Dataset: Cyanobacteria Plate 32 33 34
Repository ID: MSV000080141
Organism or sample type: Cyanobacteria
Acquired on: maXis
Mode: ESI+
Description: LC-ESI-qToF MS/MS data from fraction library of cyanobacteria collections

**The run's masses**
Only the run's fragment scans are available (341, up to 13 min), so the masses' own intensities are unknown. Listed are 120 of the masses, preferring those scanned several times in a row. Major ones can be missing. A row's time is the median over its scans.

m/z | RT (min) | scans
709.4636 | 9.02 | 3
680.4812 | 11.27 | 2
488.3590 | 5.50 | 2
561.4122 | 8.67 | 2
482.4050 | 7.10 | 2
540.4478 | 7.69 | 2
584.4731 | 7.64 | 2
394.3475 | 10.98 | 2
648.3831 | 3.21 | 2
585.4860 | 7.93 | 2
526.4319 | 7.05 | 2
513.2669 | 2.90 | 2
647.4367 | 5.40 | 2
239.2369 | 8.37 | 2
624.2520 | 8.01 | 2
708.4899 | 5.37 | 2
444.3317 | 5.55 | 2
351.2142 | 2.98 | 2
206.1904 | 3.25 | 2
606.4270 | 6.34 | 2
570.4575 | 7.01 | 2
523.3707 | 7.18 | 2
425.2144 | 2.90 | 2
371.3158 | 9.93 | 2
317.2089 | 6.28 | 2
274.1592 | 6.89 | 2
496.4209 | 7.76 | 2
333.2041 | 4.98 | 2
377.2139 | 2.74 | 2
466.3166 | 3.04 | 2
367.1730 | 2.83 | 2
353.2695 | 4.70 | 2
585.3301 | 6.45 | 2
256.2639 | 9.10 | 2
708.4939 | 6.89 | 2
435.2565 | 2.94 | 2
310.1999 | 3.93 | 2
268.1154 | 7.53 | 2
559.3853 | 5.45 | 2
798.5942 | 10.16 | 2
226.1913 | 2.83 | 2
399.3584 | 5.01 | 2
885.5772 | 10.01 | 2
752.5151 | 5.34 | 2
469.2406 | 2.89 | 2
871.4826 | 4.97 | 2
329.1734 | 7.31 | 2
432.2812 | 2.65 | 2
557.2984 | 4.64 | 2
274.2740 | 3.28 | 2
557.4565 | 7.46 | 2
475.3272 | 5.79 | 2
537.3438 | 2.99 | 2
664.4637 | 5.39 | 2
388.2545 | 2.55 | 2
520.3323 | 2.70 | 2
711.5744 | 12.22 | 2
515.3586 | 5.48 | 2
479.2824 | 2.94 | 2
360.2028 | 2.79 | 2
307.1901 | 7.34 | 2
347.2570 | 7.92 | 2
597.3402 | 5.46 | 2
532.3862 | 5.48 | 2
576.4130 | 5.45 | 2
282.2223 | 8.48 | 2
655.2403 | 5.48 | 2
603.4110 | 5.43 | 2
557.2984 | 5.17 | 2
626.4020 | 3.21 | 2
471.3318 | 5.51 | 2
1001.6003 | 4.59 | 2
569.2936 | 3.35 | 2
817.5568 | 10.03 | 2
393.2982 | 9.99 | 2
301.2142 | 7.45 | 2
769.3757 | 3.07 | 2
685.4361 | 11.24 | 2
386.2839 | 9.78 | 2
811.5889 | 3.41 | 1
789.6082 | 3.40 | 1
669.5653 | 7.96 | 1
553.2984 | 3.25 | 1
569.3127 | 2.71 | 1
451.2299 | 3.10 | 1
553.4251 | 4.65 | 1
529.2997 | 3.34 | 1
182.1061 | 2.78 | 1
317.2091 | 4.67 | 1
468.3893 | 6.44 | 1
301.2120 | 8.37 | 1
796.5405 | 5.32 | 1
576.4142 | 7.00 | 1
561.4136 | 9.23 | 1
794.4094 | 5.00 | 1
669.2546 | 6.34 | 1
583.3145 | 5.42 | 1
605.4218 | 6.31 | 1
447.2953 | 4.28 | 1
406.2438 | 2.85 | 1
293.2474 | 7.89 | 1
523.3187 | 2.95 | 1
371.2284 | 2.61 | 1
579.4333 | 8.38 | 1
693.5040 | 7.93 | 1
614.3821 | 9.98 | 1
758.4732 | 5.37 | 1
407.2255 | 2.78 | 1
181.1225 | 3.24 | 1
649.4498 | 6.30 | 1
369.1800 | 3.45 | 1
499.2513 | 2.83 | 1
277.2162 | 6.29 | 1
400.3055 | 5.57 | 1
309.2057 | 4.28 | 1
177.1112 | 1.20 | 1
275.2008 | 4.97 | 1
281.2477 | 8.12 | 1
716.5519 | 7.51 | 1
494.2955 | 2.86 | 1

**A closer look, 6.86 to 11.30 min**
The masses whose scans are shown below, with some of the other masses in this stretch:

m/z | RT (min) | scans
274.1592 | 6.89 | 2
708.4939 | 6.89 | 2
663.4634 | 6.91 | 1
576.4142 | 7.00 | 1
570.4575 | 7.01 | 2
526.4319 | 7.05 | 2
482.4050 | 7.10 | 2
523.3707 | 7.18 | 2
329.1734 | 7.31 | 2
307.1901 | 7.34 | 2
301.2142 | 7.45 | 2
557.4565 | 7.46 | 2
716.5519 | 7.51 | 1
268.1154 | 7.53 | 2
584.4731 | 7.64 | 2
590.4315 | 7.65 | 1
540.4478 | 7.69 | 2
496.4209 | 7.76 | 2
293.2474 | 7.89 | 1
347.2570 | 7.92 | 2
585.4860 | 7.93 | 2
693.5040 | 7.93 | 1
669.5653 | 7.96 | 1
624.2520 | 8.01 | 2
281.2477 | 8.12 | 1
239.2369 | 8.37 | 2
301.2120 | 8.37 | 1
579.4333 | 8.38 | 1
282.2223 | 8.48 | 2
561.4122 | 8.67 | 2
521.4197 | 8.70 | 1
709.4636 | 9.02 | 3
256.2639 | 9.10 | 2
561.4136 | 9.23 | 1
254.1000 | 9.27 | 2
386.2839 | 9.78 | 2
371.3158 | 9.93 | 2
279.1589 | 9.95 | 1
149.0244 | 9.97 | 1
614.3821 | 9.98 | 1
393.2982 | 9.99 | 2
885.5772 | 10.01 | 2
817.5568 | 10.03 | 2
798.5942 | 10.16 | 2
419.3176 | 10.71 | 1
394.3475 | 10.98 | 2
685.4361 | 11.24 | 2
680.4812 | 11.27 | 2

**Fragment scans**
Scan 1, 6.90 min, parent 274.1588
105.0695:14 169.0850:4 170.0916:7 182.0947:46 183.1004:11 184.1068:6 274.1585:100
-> The ion is C20H20N+. A better scan would help confirm this.

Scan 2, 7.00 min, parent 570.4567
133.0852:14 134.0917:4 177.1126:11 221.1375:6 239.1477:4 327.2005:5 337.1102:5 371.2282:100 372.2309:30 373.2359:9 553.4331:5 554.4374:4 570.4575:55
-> Ion formula probably C29H64NO9+. Estimated probability 0.65.
Peaks: 133.0852 C6H13O3+; 177.1126 C8H17O4+; 221.1375 C10H21O5+; 239.1477 C10H23O6+; 327.2005 C14H31O8+; 371.2282 C16H35O9+ (C13H29N lost); 553.4331 C29H61O9+ (NH3 lost); 570.4575 C29H64NO9+ precursor
Chance of each structure for C29H60O9 [M+NH4]+: CCCCCCCCCCCC(C)OCCOCCOCCOCCOCCOCCOCCOCCO (26%); CCCCCCCCCCC(CC)OCCOCCOCCOCCOCCOCCOCCOCCO (in silico) (3%); not listed (71%)

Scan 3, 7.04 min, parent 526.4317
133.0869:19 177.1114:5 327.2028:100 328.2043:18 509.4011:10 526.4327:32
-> Likely formula C27H56O8 ([M+NH4]+, ion C27H60NO8+). Estimated probability 0.78.
Peaks: 327.2028 C14H31O8+ (C13H29N lost); 509.4011 C27H57O8+ (NH3 lost); 526.4327 C27H60NO8+ precursor
Chance of each structure for C27H56O8 [M+NH4]+: CCCCCCCCCCCC(C)OCCOCCOCCOCCOCCOCCOCCO (in silico) (7%); CCCCC(CCCC)(CCCC)OCCOCCOCCOCCOCCOCCOCCO (3%); CCCCCCC(CCCCCC)OCCOCCOCCOCCOCCOCCOCCO (in silico) (3%); CCCCCCCCCCC(CC)OCCOCCOCCOCCOCCOCCOCCO (in silico) (3%); not listed (84%)

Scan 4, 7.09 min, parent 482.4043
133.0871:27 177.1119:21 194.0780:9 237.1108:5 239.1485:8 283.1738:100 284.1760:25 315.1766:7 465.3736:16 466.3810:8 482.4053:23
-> Likely formula C25H52O7 ([M+NH4]+, ion C25H56NO7+). Estimated probability 0.86.
Peaks: 239.1485 C10H23O6+; 283.1738 C12H27O7+ (C13H29N lost); 482.4053 C25H56NO7+ precursor
Chance of each structure for C25H52O7 [M+NH4]+: CCCCCCCCCCCCCOCCOCCOCCOCCOCCOCCO (24%); CCCCCCCCCCCC(C)OCCOCCOCCOCCOCCOCCO (in silico) (8%); not listed (68%)

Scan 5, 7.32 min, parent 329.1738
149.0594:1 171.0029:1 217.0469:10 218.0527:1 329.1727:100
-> Likely formula C18H26O4 ([M+Na]+, ion C18H26NaO4+). Estimated probability 0.95.
Peaks: 149.0594 C9H9O2+ (C9H17NaO2 lost); 217.0469 C10H10NaO4+ (C8H16 lost); 329.1727 C18H26NaO4+ precursor
Chance of each structure for C18H26O4 [M+Na]+: 1-O-ethyl 2-O-(2-ethylhexyl) benzene-1,2-dicarboxylate, CCCCC(CC)COC(=O)c1ccccc1C(=O)OCC (18%); 1-O-ethyl 2-O-octan-2-yl benzene-1,2-dicarboxylate, CCCCCCC(C)OC(=O)c1ccccc1C(=O)OCC (9%); not listed (73%)

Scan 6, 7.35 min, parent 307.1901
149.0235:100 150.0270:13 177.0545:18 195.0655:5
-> Comes out with scan 5, and together they fit one molecule, C18H26O4, as [M+Na]+ there and [M+H]+ here. Tentatively 2-O-(3-methylbutyl) 1-O-pentyl benzene-1,2-dicarboxylate, CCCCCOC(=O)c1ccccc1C(=O)OCCC(C)C or a related isomer (C18H26O4, [M+H]+). Estimated probability 0.51. Class: Benzene and substituted derivatives.
Peaks: 149.0235 C8H5O3+ (C10H22O lost); 177.0545 C10H9O3+ (C8H18O lost); 195.0655 C10H11O4+ (C8H16 lost)

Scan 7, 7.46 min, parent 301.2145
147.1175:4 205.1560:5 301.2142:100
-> Tentatively the lipid FA 18:3 (C18H30O2, [M+Na]+). This ion alone may not settle the call. Estimated probability 0.56.
Peaks: 147.1175 C11H15+ (C7H15NaO2 lost); 205.1560 C12H22NaO+ (C6H8O lost); 301.2142 C18H30NaO2+ precursor

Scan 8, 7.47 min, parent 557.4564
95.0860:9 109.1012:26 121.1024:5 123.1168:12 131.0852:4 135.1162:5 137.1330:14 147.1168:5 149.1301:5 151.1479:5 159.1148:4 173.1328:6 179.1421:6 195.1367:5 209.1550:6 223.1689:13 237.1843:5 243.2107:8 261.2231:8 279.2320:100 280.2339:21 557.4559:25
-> Elutes with scan 7, and the two masses fit one molecule, C18H30O2, as [M+Na]+ there and [2M+H]+ here. So this ion is probably C36H61O4+.
Peaks: 95.0860 C7H11+; 109.1012 C8H13+; 123.1168 C9H15+; 131.0852 C10H11+; 135.1162 C10H15+; 137.1330 C10H17+; 147.1168 C11H15+; 151.1479 C11H19+; 173.1328 C13H17+; 179.1421 C12H19O+; 195.1367 C12H19O2+; 223.1689 C14H23O2+; 237.1843 C15H25O2+; 243.2107 C18H27+; 279.2320 C18H31O2+; 557.4559 C36H61O4+ precursor

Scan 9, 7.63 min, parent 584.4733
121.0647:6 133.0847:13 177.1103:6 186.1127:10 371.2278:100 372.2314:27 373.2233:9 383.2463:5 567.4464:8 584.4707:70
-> Likely formula C30H62O9 ([M+NH4]+, ion C30H66NO9+). A better scan would help confirm this. Estimated probability 0.76.
Peaks: 121.0647 C8H9O+; 186.1127 C9H16NO3+; 371.2278 C16H35O9+; 567.4464 C30H63O9+ (NH3 lost); 584.4707 C30H66NO9+ precursor
Chance of each structure for C30H62O9 [M+NH4]+: CCCCCCCCCCCCCCOCCOCCOCCOCCOCCOCCOCCOCCO (31%); CCCCCCCCCCCCC(C)OCCOCCOCCOCCOCCOCCOCCOCCO (in silico) (3%); not listed (66%)

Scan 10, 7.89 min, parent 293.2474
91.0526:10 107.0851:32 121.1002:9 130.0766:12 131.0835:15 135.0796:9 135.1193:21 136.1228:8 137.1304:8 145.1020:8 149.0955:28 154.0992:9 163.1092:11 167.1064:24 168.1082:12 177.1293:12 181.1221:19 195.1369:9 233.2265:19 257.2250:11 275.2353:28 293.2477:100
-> The ion is C19H33O2+. Estimated probability 0.99.
Peaks: 107.0851 C8H11+ (C11H22O2 lost); 121.1002 C9H13+ (C10H20O2 lost); 130.0766 C10H10+•; 135.0796 C9H11O+ (C10H22O lost); 145.1020 C11H13+; 149.0955 C10H13O+ (C9H20O lost); 167.1064 C10H15O2+ (C9H18 lost); 181.1221 C11H17O2+ (C8H16 lost); 195.1369 C12H19O2+ (C7H14 lost); 233.2265 C17H29+ (C2H4O2 lost); 257.2250 C19H29+ (2 H2O lost); 275.2353 C19H31O+ (H2O lost); 293.2477 C19H33O2+ precursor

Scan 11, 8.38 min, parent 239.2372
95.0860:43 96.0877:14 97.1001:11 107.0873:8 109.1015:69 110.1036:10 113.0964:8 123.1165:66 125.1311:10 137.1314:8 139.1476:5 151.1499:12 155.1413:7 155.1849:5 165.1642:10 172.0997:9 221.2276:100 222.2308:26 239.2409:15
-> The ion is C16H31O+. Estimated probability 0.92.
Peaks: 95.0860 C7H11+ (C9H20O lost); 97.1001 C7H13+ (C9H18O lost); 109.1015 C8H13+ (C8H18O lost); 113.0964 C7H13O+ (C9H18 lost); 123.1165 C9H15+ (C7H16O lost); 137.1314 C10H17+ (C6H14O lost); 139.1476 C10H19+ (C6H12O lost); 165.1642 C12H21+ (C4H10O lost); 221.2276 C16H29+ (H2O lost)

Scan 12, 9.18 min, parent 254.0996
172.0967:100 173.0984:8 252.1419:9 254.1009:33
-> Likely formula C10H17NO5 ([M+Na]+, ion C10H17NNaO5+). A better scan would help confirm this. Estimated probability 0.71.
Peaks: 172.0967 C8H14NO3+ (C2H3NaO2 lost); 254.1009 C10H17NNaO5+ precursor
Chance of each structure for C10H17NO5 [M+Na]+: 2-[acetyl(2-acetyloxyethyl)amino]ethyl acetate, CC(=O)OCCN(CCOC(C)=O)C(C)=O (35%); not listed (65%)

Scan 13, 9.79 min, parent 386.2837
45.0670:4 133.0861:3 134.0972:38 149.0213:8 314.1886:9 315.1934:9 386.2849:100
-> Likely formula C28H35N ([M+H]+, ion C28H36N+). A better scan would help confirm this. Estimated probability 0.88.
Peaks: 134.0972 C9H12N+; 314.1886 C23H24N+ (C5H12 lost); 386.2849 C28H36N+ precursor

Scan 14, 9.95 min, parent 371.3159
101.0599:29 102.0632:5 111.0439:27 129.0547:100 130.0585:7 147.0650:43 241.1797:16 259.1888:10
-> C22H42O4, [M+H]+: Di(2-ethylhexyl) adipate or an isomer (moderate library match). O=C(CCCCC(=O)OCC(CC)CCCC)OCC(CC)CCCC. (Lipids and lipid-like molecules / Fatty Acyls).
Peaks: 101.0599 C5H9O2+; 111.0439 C6H7O2+; 129.0547 C6H9O3+; 147.0650 C6H11O4+; 241.1797 C14H25O3+ (C8H18O lost); 259.1888 C14H27O4+ (C8H16 lost)

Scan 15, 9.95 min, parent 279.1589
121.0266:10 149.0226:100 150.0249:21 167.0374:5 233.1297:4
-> Likely formula C16H22O4 ([M+H]+, ion C16H23O4+). Estimated probability 0.79. Class: Benzene and substituted derivatives. A better scan would help confirm this.
Peaks: 149.0226 C8H5O3+ (C8H18O lost)
Chance of each structure for C16H22O4 [M+H]+: di-sec-butyl phthalate, CCC(C)OC(=O)c1ccccc1C(=O)OC(C)CC (21%); Diisobutyl phthalate, CC(C)COC(=O)c1ccccc1C(=O)OCC(C)C (9%); Butyl isobutyl phthalate, CCCCOC(=O)c1ccccc1C(=O)OCC(C)C (3%); not listed (67%)

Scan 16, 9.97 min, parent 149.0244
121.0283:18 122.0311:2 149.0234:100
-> The ion is C8H5O3+. Estimated probability 1.00.
Peaks: 121.0283 C7H5O2+ (CO lost); 149.0234 C8H5O3+ precursor

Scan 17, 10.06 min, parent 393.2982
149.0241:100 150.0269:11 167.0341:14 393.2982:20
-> Appears at about the same time as scan 14, and together they fit one molecule, C22H42O4, as [M+H]+ there and [M+Na]+ here. So this ion is probably C22H42NaO4+.

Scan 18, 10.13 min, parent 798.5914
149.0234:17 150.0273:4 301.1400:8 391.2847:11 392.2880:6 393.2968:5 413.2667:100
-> Ion formula probably C48H80NO8+. This ion alone may not settle the call. Estimated probability 0.58.
Peaks: 149.0234 C8H5O3+; 391.2847 C24H39O4+; 413.2667 C26H37O4+

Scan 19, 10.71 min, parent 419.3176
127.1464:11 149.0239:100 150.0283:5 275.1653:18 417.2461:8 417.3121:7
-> Likely Diisononyl phthalate, CC(C)CCCCCCOC(=O)c1ccccc1C(=O)OCCCCCCC(C)C or a close isomer (C26H42O4, [M+H]+). Estimated probability 0.83. Class: Benzene and substituted derivatives.
Peaks: 149.0239 C8H5O3+; 275.1653 C17H23O3+ (C9H20O lost)
Chance of each structure for C26H42O4 [M+H]+: Diisononyl phthalate, CC(C)CCCCCCOC(=O)c1ccccc1C(=O)OCCCCCCC(C)C (36%); Bis(3,5,5-trimethylhexyl) phthalate, CC(CCOC(=O)c1ccccc1C(=O)OCCC(C)CC(C)(C)C)CC(C)(C)C (8%); not listed (56%)

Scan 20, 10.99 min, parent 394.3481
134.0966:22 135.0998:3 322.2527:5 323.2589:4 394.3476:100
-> Likely DODPA, CC(C)(C)CC(C)(C)c1ccc(Nc2ccc(C(C)(C)CC(C)(C)C)cc2)cc1 (C28H43N, [M+H]+). Estimated probability 0.70. Class: Benzene and substituted derivatives.
Peaks: 134.0966 C9H12N+; 322.2527 C23H32N+ (*C(C)(C)c1ccc(Nc2ccc(C(C)(C)CC(C)(C)C)cc2)cc1); 323.2589 C23H33N+•; 394.3476 C28H44N+ precursor
Chance of each structure for C28H43N [M+H]+: DODPA, CC(C)(C)CC(C)(C)c1ccc(Nc2ccc(C(C)(C)CC(C)(C)C)cc2)cc1 (70%); CCCCCC(C)(C)c1ccc(Nc2ccc(C(C)(C)CCCCC)cc2)cc1 (12%); CCC(C)(C)C(C)(C)c1ccc(Nc2ccc(C(C)(C)C(C)(C)CC)cc2)cc1 (4%); not listed (14%)

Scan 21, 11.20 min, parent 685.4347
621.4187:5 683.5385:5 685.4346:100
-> Likely Tris(2,4-di-tert-butylphenyl)phosphate, CC(C)(C)c1ccc(OP(=O)(Oc2ccc(C(C)(C)C)cc2C(C)(C)C)Oc2ccc(C(C)(C)C)cc2C(C)(C)C)c(C(C)(C)C)c1 (C42H63O4P, [M+Na]+). Estimated probability 0.77. Class: Organic phosphoric acids and derivatives. This ion alone may not settle the call.

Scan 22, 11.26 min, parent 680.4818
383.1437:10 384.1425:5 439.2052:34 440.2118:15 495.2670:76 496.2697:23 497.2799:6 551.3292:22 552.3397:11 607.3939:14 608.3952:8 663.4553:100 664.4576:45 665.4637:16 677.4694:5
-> Elutes with scan 21, and together they fit one molecule, C42H63O4P, as [M+Na]+ there and [M+NH4]+ here. Likely Tris(2,4-di-tert-butylphenyl)phosphate, CC(C)(C)c1ccc(OP(=O)(Oc2ccc(C(C)(C)C)cc2C(C)(C)C)Oc2ccc(C(C)(C)C)cc2C(C)(C)C)c(C(C)(C)C)c1 (C42H63O4P, [M+NH4]+). Estimated probability 0.84.
Peaks: 439.2052 C26H32O4P+; 440.2118 C26H33O4P+•; 495.2670 C30H40O4P+ (C12H27N lost); 497.2799 C30H42O4P+ (C12H25N lost); 551.3292 C34H48O4P+ (C8H19N lost); 552.3397 C34H49O4P+•; 607.3939 C38H56O4P+ (C4H11N lost); 663.4553 C42H64O4P+ (NH3 lost)
Chance of each structure for C42H63O4P [M+NH4]+: Tris(2,4-di-tert-butylphenyl)phosphate, CC(C)(C)c1ccc(OP(=O)(Oc2ccc(C(C)(C)C)cc2C(C)(C)C)Oc2ccc(C(C)(C)C)cc2C(C)(C)C)c(C(C)(C)C)c1 (84%); not listed (16%)

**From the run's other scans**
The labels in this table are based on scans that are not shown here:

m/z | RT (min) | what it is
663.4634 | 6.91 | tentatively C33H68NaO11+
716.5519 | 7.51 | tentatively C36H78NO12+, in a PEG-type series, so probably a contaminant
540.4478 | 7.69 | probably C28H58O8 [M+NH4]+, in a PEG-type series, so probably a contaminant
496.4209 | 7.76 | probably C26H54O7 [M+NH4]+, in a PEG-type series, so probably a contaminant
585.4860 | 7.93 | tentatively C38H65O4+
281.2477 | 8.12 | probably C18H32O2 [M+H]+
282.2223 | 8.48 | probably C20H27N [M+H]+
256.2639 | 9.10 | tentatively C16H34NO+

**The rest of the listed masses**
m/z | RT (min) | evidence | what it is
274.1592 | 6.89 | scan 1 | probably C20H20N+
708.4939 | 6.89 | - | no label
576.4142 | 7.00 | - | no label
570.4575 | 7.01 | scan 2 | tentatively C29H64NO9+
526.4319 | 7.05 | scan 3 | probably C27H56O8 [M+NH4]+
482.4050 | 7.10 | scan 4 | probably C25H52O7 [M+NH4]+
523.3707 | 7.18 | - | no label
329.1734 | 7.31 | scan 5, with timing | probably [M+Na]+ of the molecule that gives 307.1901 (C18H26O4), usually a lab contaminant
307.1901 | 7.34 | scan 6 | tentatively 2-O-(3-methylbutyl) 1-O-pentyl benzene-1,2-dicarboxylate or an isomer, C18H26O4 [M+H]+, usually a lab contaminant
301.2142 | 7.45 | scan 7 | tentatively FA 18:3, C18H30O2 [M+Na]+
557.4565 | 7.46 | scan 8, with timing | probably [2M+H]+ of the molecule that gives 301.2142 (tentatively FA 18:3)
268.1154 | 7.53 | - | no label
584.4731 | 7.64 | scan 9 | probably C30H62O9 [M+NH4]+, in a PEG-type series, so probably a contaminant
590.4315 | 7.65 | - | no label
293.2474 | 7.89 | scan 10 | C19H33O2+
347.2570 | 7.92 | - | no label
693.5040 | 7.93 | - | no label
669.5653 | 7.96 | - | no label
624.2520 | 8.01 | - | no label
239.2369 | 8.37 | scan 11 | C16H31O+
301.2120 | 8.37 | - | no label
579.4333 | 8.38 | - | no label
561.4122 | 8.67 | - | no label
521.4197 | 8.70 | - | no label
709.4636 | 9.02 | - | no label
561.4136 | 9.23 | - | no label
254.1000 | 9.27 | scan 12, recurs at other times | probably C10H17NO5 [M+Na]+ (perhaps background, or a peak's tail)
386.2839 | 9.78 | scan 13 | probably C28H35N [M+H]+
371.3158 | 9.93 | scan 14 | tentatively Di(2-ethylhexyl) adipate or an isomer, C22H42O4 [M+H]+, usually a lab contaminant
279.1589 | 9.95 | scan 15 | probably C16H22O4 [M+H]+
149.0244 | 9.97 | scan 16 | C8H5O3+
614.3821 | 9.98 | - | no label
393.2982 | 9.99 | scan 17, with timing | probably [M+Na]+ of the molecule that gives 371.3158 (tentatively Di(2-ethylhexyl) adipate or an isomer), usually a lab contaminant
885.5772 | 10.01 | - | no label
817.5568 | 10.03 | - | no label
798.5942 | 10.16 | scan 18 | tentatively C48H80NO8+
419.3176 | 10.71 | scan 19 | likely Diisononyl phthalate or an isomer, C26H42O4 [M+H]+, usually a lab contaminant
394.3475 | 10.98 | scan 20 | likely DODPA, C28H43N [M+H]+, usually a lab contaminant
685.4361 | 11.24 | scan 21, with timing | probably [M+Na]+ of the molecule that gives 680.4812 (likely Tris(2,4-di-tert-butylphenyl)phosphate), usually a lab contaminant
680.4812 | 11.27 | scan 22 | likely Tris(2,4-di-tert-butylphenyl)phosphate, C42H63O4P [M+NH4]+, usually a lab contaminant

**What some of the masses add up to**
- At 7.34 min, 2 masses probably come from one molecule, tentatively 2-O-(3-methylbutyl) 1-O-pentyl benzene-1,2-dicarboxylate or an isomer (C18H26O4), usually a lab contaminant: 307.1901 [M+H]+ and 329.1734 [M+Na]+.
- At 7.45 min, 2 masses probably come from one molecule, tentatively FA 18:3 (C18H30O2): 301.2142 [M+Na]+ and 557.4565 [2M+H]+.
- At 9.93 min, 2 masses probably come from one molecule, tentatively Di(2-ethylhexyl) adipate or an isomer (C22H42O4), usually a lab contaminant: 371.3158 [M+H]+ and 393.2982 [M+Na]+.
- At 11.27 min, 2 masses probably come from one molecule, likely Tris(2,4-di-tert-butylphenyl)phosphate (C42H63O4P), usually a lab contaminant: 680.4812 [M+NH4]+ and 685.4361 [M+Na]+.